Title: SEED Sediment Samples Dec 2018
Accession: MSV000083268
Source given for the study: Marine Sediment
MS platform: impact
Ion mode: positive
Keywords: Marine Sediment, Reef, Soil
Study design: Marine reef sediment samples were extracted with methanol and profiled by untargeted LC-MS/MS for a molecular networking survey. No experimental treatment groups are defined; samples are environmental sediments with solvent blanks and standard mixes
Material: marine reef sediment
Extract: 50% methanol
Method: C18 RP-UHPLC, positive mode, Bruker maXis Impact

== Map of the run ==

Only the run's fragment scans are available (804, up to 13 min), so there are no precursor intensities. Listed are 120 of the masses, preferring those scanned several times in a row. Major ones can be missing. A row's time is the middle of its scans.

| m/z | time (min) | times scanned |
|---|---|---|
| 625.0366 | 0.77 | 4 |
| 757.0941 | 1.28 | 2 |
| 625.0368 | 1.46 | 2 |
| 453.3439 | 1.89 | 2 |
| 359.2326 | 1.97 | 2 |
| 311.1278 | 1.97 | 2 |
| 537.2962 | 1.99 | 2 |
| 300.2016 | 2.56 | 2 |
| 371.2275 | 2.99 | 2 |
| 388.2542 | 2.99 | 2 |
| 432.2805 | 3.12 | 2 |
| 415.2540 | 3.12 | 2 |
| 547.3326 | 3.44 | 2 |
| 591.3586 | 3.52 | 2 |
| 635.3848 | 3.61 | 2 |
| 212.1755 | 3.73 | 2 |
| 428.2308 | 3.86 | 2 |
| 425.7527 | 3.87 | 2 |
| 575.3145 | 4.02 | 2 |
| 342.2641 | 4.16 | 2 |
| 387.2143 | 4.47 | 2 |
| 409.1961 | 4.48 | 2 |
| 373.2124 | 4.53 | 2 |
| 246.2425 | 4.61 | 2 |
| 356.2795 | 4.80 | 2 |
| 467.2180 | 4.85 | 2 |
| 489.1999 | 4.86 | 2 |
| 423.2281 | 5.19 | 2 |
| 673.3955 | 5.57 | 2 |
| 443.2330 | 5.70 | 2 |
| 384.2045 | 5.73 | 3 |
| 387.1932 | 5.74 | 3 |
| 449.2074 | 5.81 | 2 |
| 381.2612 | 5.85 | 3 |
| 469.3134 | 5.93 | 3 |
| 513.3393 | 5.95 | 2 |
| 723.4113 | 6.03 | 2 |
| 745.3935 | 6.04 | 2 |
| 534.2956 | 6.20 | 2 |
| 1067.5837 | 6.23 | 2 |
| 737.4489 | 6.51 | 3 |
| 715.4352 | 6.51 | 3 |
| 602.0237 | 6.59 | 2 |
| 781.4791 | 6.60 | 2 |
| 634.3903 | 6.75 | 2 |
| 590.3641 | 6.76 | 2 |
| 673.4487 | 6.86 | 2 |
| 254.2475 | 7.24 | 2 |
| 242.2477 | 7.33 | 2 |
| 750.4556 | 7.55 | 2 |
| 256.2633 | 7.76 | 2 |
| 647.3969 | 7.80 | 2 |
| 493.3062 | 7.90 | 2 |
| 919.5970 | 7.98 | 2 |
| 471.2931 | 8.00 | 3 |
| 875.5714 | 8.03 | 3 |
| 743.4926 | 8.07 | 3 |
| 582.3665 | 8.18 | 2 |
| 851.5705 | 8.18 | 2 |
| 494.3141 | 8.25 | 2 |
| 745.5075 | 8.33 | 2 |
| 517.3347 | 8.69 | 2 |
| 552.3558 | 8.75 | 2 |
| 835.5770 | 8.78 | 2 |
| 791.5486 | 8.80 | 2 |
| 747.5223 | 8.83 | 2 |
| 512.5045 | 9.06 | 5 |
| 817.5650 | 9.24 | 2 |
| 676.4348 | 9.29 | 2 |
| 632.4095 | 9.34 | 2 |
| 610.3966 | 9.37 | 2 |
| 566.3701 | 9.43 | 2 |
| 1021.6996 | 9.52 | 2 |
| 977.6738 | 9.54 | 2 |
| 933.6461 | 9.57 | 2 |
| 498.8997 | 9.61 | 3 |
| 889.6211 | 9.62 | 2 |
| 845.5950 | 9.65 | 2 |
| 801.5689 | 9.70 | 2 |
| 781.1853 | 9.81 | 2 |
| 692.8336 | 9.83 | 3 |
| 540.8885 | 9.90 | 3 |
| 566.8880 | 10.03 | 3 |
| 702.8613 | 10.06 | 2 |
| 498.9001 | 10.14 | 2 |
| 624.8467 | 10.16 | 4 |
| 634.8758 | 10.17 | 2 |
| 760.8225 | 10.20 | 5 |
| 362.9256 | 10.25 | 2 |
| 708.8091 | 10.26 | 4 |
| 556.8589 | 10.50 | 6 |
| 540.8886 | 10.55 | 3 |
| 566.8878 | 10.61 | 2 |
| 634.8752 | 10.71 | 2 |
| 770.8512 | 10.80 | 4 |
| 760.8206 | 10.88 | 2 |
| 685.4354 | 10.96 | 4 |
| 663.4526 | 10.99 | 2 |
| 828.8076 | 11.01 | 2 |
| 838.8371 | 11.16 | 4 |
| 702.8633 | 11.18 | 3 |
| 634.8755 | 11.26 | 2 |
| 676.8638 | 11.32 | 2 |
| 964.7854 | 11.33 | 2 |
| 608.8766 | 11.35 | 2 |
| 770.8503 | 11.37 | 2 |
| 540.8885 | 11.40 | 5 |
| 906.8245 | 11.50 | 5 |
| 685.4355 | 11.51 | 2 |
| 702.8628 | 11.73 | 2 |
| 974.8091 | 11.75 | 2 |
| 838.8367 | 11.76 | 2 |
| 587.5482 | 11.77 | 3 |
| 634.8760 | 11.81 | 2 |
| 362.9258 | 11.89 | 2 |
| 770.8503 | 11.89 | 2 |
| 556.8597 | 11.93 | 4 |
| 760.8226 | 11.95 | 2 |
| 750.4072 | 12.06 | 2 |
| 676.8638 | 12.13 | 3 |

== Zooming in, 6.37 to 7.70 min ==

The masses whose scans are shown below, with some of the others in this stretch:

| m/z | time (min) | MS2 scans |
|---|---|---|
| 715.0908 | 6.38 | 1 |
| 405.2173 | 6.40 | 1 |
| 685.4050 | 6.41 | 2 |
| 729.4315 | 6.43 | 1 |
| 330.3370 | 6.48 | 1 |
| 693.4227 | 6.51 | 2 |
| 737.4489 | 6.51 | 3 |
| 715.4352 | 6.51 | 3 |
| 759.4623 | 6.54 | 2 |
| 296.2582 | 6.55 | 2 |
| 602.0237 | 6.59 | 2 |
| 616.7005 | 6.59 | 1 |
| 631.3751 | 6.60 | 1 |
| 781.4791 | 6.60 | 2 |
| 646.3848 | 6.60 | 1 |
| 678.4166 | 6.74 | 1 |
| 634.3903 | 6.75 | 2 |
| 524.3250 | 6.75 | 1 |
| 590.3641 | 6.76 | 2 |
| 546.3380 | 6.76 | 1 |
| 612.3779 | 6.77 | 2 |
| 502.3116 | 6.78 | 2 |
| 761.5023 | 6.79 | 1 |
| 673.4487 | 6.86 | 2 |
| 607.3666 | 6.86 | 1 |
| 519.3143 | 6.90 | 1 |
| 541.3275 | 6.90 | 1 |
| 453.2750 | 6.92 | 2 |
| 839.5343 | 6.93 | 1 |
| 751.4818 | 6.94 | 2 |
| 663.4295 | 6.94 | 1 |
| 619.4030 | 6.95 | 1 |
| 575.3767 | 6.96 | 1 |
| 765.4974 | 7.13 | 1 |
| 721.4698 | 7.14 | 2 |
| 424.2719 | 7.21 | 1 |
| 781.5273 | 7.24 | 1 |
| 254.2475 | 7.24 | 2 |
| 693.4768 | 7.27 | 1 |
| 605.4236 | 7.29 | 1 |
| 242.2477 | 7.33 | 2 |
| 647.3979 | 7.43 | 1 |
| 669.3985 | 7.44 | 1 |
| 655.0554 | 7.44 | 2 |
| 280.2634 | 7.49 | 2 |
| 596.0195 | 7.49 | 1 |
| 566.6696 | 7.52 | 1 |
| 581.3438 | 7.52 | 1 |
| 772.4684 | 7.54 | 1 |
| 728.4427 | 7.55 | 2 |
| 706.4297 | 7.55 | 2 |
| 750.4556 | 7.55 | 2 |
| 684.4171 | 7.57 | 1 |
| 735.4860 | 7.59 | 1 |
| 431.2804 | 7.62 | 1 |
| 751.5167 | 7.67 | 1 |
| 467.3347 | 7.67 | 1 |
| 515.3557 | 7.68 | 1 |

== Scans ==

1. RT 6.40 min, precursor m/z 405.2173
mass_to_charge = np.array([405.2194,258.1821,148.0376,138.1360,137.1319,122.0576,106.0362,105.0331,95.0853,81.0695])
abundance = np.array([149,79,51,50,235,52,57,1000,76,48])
C25H29N2O3+; most likely C25H28N2O3 as [M+H]+. No structure assigned.
Fragment ions:
405.2194: precursor
137.1319: C10H17+
105.0331: C7H5O+
95.0853: C7H11+
81.0695: C6H9+

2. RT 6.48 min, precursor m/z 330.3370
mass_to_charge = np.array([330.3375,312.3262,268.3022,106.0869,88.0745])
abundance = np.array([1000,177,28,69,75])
Composition C20H44NO2+; not identified further. This scan alone may not settle the call.
Fragment ions:
330.3375: precursor
312.3262: C20H42NO+ (H2O lost)
106.0869: C4H12NO2+
Candidates, with the chance of each:
eicosanoate, CCCCCCCCCCCCCCCCCCCC(=O)O as [M+NH4]+ 0.06
N,N-dimethyl-Safingol, CCCCCCCCCCCCCCCC(O)C(CO)N(C)C as [M+H]+ 0.05
other 0.89

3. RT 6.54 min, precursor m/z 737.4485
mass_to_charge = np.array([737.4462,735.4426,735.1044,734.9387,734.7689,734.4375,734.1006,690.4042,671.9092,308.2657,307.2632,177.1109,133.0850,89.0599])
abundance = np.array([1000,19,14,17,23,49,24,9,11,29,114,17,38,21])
Low-mass fragments fit 89.0599 C4H9O2+. Possible markers: 89.0599 (polyethylene glycol unit).

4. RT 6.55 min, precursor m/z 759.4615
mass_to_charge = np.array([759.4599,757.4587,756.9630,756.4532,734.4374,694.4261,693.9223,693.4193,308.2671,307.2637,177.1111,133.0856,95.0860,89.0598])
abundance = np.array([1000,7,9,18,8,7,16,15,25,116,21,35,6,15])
Low-mass fragments fit 133.0856 C6H13O3+, 89.0598 C4H9O2+. Possible markers: 133.0856 (polyethylene glycol unit).

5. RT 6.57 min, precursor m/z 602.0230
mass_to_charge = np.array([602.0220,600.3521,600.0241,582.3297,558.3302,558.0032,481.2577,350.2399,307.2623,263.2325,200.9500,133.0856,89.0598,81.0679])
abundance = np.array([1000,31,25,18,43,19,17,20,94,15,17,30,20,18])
Low-mass fragments fit 133.0856 C6H13O3+, 89.0598 C4H9O2+. Possible markers: 133.0856 (polyethylene glycol unit), 89.0598 (polyethylene glycol unit).

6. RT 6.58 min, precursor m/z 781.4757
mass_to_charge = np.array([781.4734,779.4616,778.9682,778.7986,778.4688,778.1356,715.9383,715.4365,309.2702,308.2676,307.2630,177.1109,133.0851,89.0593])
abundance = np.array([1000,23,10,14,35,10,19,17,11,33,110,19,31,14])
Best ion formula, uncertain: C42H69O13+. This scan alone may not settle the call.

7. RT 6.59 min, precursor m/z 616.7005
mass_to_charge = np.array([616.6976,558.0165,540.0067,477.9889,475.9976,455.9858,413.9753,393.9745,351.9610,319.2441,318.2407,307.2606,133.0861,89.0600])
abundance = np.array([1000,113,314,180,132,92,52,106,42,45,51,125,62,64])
Low-mass fragments fit 133.0861 C6H13O3+, 89.0600 C4H9O2+. Possible markers: 133.0861 (polyethylene glycol unit), 89.0600 (polyethylene glycol unit).

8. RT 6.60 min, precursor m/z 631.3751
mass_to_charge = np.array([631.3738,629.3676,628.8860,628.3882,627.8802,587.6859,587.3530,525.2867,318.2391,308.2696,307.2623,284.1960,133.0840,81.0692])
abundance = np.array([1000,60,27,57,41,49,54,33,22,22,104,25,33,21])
Low-mass fragments fit 81.0692 C6H9+.

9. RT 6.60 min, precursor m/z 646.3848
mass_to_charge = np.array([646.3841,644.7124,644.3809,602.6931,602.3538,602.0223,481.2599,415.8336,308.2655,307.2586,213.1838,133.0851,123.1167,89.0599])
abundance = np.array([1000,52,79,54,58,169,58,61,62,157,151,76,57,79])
Low-mass fragments fit 123.1167 C9H15+, 89.0599 C4H9O2+. Possible markers: 89.0599 (polyethylene glycol unit).

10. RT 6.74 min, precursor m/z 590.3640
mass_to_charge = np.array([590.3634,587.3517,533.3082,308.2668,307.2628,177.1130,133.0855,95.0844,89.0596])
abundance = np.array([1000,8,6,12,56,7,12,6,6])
Low-mass fragments fit 133.0855 C6H13O3+, 89.0596 C4H9O2+. Possible markers: 133.0855 (polyethylene glycol unit).

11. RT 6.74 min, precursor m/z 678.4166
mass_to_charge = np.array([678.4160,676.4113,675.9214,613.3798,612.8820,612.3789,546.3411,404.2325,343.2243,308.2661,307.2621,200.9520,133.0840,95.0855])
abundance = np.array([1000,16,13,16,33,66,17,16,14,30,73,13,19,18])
Low-mass fragments fit 95.0855 C7H11+.

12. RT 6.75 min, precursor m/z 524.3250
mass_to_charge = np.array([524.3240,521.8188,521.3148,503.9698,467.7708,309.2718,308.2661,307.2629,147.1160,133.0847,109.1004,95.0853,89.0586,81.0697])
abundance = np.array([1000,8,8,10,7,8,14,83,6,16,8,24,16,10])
Low-mass fragments fit 109.1004 C8H13+, 95.0853 C7H11+, 81.0697 C6H9+.

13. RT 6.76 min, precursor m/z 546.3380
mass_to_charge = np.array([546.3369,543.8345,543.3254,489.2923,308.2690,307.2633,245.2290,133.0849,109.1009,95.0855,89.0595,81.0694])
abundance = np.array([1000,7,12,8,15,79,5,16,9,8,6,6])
Low-mass fragments fit 109.1009 C8H13+, 95.0855 C7H11+, 89.0595 C4H9O2+, 81.0694 C6H9+.

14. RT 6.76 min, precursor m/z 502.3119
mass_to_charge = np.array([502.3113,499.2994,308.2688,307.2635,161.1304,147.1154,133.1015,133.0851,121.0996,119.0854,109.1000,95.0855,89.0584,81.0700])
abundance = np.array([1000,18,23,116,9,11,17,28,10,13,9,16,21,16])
Low-mass fragments fit 133.1015 C10H13+, 119.0854 C9H11+, 95.0855 C7H11+, 81.0700 C6H9+. Candidate ion formulas, none certain: C24H44N3O8+ 0.09.

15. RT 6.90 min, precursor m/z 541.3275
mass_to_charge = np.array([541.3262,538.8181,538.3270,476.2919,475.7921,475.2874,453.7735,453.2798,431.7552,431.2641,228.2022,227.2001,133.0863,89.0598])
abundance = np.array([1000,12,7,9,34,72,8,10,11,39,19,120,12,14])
Low-mass fragments fit 133.0863 C6H13O3+, 89.0598 C4H9O2+.

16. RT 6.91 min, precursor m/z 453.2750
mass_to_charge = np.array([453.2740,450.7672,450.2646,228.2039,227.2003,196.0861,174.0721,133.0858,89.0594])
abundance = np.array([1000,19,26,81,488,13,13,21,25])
[M+H]+ of C27H36N2O4; best candidate, uncertain: Repaglinide, CCOc1cc(CC(=O)NC(CC(C)C)c2ccccc2N2CCCCC2)ccc1C(=O)O. This scan alone may not settle the call.
Fragment ions:
227.2003: C14H27O2+
Candidates for C27H36N2O4 [M+H]+, with the chance of each:
Repaglinide, CCOc1cc(CC(=O)NC(CC(C)C)c2ccccc2N2CCCCC2)ccc1C(=O)O 0.56
other 0.44

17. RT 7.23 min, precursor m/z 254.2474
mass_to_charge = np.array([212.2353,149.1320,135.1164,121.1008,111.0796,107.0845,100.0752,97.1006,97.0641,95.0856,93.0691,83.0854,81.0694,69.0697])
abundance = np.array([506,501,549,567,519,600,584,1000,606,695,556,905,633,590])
C16H32NO+; most likely C16H31NO as [M+H]+. No structure assigned.
Fragment ions:
135.1164: C10H15+
121.1008: C9H13+
111.0796: C7H11O+
107.0845: C8H11+
100.0752: C5H10NO+
97.1006: C7H13+
97.0641: C6H9O+
95.0856: C7H11+
93.0691: C7H9+
83.0854: C6H11+
81.0694: C6H9+
69.0697: C5H9+

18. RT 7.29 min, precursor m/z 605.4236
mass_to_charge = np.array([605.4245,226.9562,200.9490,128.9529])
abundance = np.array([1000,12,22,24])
Composition C30H62NaO10+; not identified further. This ion alone may not settle the call.

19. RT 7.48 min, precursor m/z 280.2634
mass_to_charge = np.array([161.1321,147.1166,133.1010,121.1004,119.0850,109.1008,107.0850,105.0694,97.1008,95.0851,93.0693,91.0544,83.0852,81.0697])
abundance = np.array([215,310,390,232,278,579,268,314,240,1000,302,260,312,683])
Tentatively the lipid FA 18:2 amide (C18H33NO, [M+H]+).
Fragment ions:
147.1166: C11H15+
133.1010: C10H13+
121.1004: C9H13+
119.0850: C9H11+
109.1008: C8H13+
107.0850: C8H11+
105.0694: C8H9+
97.1008: C7H13+
95.0851: C7H11+
93.0693: C7H9+
91.0544: C7H7+
83.0852: C6H11+
81.0697: C6H9+

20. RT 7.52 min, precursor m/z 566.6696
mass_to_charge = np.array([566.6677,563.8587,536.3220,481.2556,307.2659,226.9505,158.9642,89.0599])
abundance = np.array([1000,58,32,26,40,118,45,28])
Likely inorganic or metal-containing ion. This scan alone may not settle the call.

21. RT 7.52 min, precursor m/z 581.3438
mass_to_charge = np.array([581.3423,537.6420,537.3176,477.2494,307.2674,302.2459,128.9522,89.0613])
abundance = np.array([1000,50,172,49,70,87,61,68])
Best ion formula, uncertain: C33H54ClO4S+. This scan alone may not settle the call.

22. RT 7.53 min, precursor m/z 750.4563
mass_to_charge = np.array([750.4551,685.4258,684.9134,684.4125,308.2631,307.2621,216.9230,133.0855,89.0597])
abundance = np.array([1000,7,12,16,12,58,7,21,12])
Low-mass fragments fit 133.0855 C6H13O3+, 89.0597 C4H9O2+. Possible markers: 133.0855 (polyethylene glycol unit), 89.0597 (polyethylene glycol unit).

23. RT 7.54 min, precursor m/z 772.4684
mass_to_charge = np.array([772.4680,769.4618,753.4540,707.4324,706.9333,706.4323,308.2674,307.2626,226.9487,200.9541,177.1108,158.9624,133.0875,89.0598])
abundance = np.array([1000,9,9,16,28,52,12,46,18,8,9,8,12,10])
Low-mass fragments fit 89.0598 C4H9O2+. Possible markers: 89.0598 (polyethylene glycol unit).

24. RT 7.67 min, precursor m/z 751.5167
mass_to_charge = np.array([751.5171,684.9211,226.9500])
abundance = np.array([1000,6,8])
Best ion formula, uncertain: C37H76NaO13+. This ion alone may not settle the call.

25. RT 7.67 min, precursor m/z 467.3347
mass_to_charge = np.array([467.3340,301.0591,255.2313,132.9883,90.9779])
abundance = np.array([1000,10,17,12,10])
Likely siloxane background ion. This scan alone may not settle the call.

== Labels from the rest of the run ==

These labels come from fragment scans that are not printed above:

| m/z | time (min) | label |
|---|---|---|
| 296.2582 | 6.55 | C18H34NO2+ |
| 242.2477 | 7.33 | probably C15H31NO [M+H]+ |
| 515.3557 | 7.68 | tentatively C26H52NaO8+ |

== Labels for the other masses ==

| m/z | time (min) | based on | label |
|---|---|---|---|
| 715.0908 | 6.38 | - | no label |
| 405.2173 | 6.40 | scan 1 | probably C25H28N2O3 [M+H]+ |
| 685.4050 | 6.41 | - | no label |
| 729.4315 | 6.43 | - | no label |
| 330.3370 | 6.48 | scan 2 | probably C20H44NO2+ |
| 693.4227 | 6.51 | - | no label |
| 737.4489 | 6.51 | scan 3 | no label |
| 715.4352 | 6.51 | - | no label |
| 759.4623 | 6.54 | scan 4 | no label |
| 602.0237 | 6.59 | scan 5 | no label |
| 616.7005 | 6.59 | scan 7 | no label |
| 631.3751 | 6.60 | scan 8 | no label |
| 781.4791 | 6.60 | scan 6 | tentatively C42H69O13+ |
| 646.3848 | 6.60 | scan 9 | no label |
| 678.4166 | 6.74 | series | likely a PEG-type polymer or detergent, in a series with steps of C2H4O |
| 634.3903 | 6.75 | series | likely a PEG-type polymer or detergent, in a series with steps of C2H4O |
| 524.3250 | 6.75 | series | likely a PEG-type polymer or detergent, in a series with steps of C2H4O |
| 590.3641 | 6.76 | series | likely a PEG-type polymer or detergent, in a series with steps of C2H4O |
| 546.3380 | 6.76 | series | likely a PEG-type polymer or detergent, in a series with steps of C2H4O |
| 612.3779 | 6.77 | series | likely a PEG-type polymer or detergent, in a series with steps of C2H4O |
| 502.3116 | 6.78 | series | likely a PEG-type polymer or detergent, in a series with steps of C2H4O |
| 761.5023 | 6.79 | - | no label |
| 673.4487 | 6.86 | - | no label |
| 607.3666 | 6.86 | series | likely a PEG-type polymer or detergent, in a series with steps of C2H4O |
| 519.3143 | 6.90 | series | likely a PEG-type polymer or detergent, in a series with steps of C2H4O |
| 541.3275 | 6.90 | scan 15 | no label |
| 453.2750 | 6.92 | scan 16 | tentatively Repaglinide, C27H36N2O4 [M+H]+ |
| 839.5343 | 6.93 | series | likely a PEG-type polymer or detergent, in a series with steps of C2H4O |
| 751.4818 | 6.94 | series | likely a PEG-type polymer or detergent, in a series with steps of C2H4O |
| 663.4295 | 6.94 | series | likely a PEG-type polymer or detergent, in a series with steps of C2H4O |
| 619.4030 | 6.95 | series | likely a PEG-type polymer or detergent, in a series with steps of C2H4O |
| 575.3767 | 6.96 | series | likely a PEG-type polymer or detergent, in a series with steps of C2H4O |
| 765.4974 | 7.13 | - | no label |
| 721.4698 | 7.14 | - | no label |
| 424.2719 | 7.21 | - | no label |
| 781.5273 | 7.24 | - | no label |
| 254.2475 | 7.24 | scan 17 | probably C16H31NO [M+H]+ |
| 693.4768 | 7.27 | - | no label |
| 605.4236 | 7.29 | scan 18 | probably C30H62NaO10+ |
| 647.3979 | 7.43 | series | likely a PEG-type polymer or detergent, in a series with steps of C2H4O |
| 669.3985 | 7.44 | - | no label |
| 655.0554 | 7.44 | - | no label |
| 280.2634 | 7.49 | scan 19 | tentatively FA 18:2 amide, C18H33NO [M+H]+ |
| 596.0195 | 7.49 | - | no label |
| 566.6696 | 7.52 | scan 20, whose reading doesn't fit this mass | no label |
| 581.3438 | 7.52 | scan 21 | tentatively C33H54ClO4S+ |
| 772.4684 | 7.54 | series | likely a PEG-type polymer or detergent, in a series with steps of C2H4O |
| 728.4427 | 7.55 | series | likely a PEG-type polymer or detergent, in a series with steps of C2H4O |
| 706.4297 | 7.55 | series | likely a PEG-type polymer or detergent, in a series with steps of C2H4O |
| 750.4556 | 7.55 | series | likely a PEG-type polymer or detergent, in a series with steps of C2H4O |
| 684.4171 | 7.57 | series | likely a PEG-type polymer or detergent, in a series with steps of C2H4O |
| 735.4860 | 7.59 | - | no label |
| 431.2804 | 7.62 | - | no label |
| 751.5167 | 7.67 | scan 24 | tentatively C37H76NaO13+ |
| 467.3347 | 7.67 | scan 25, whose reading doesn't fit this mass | no label |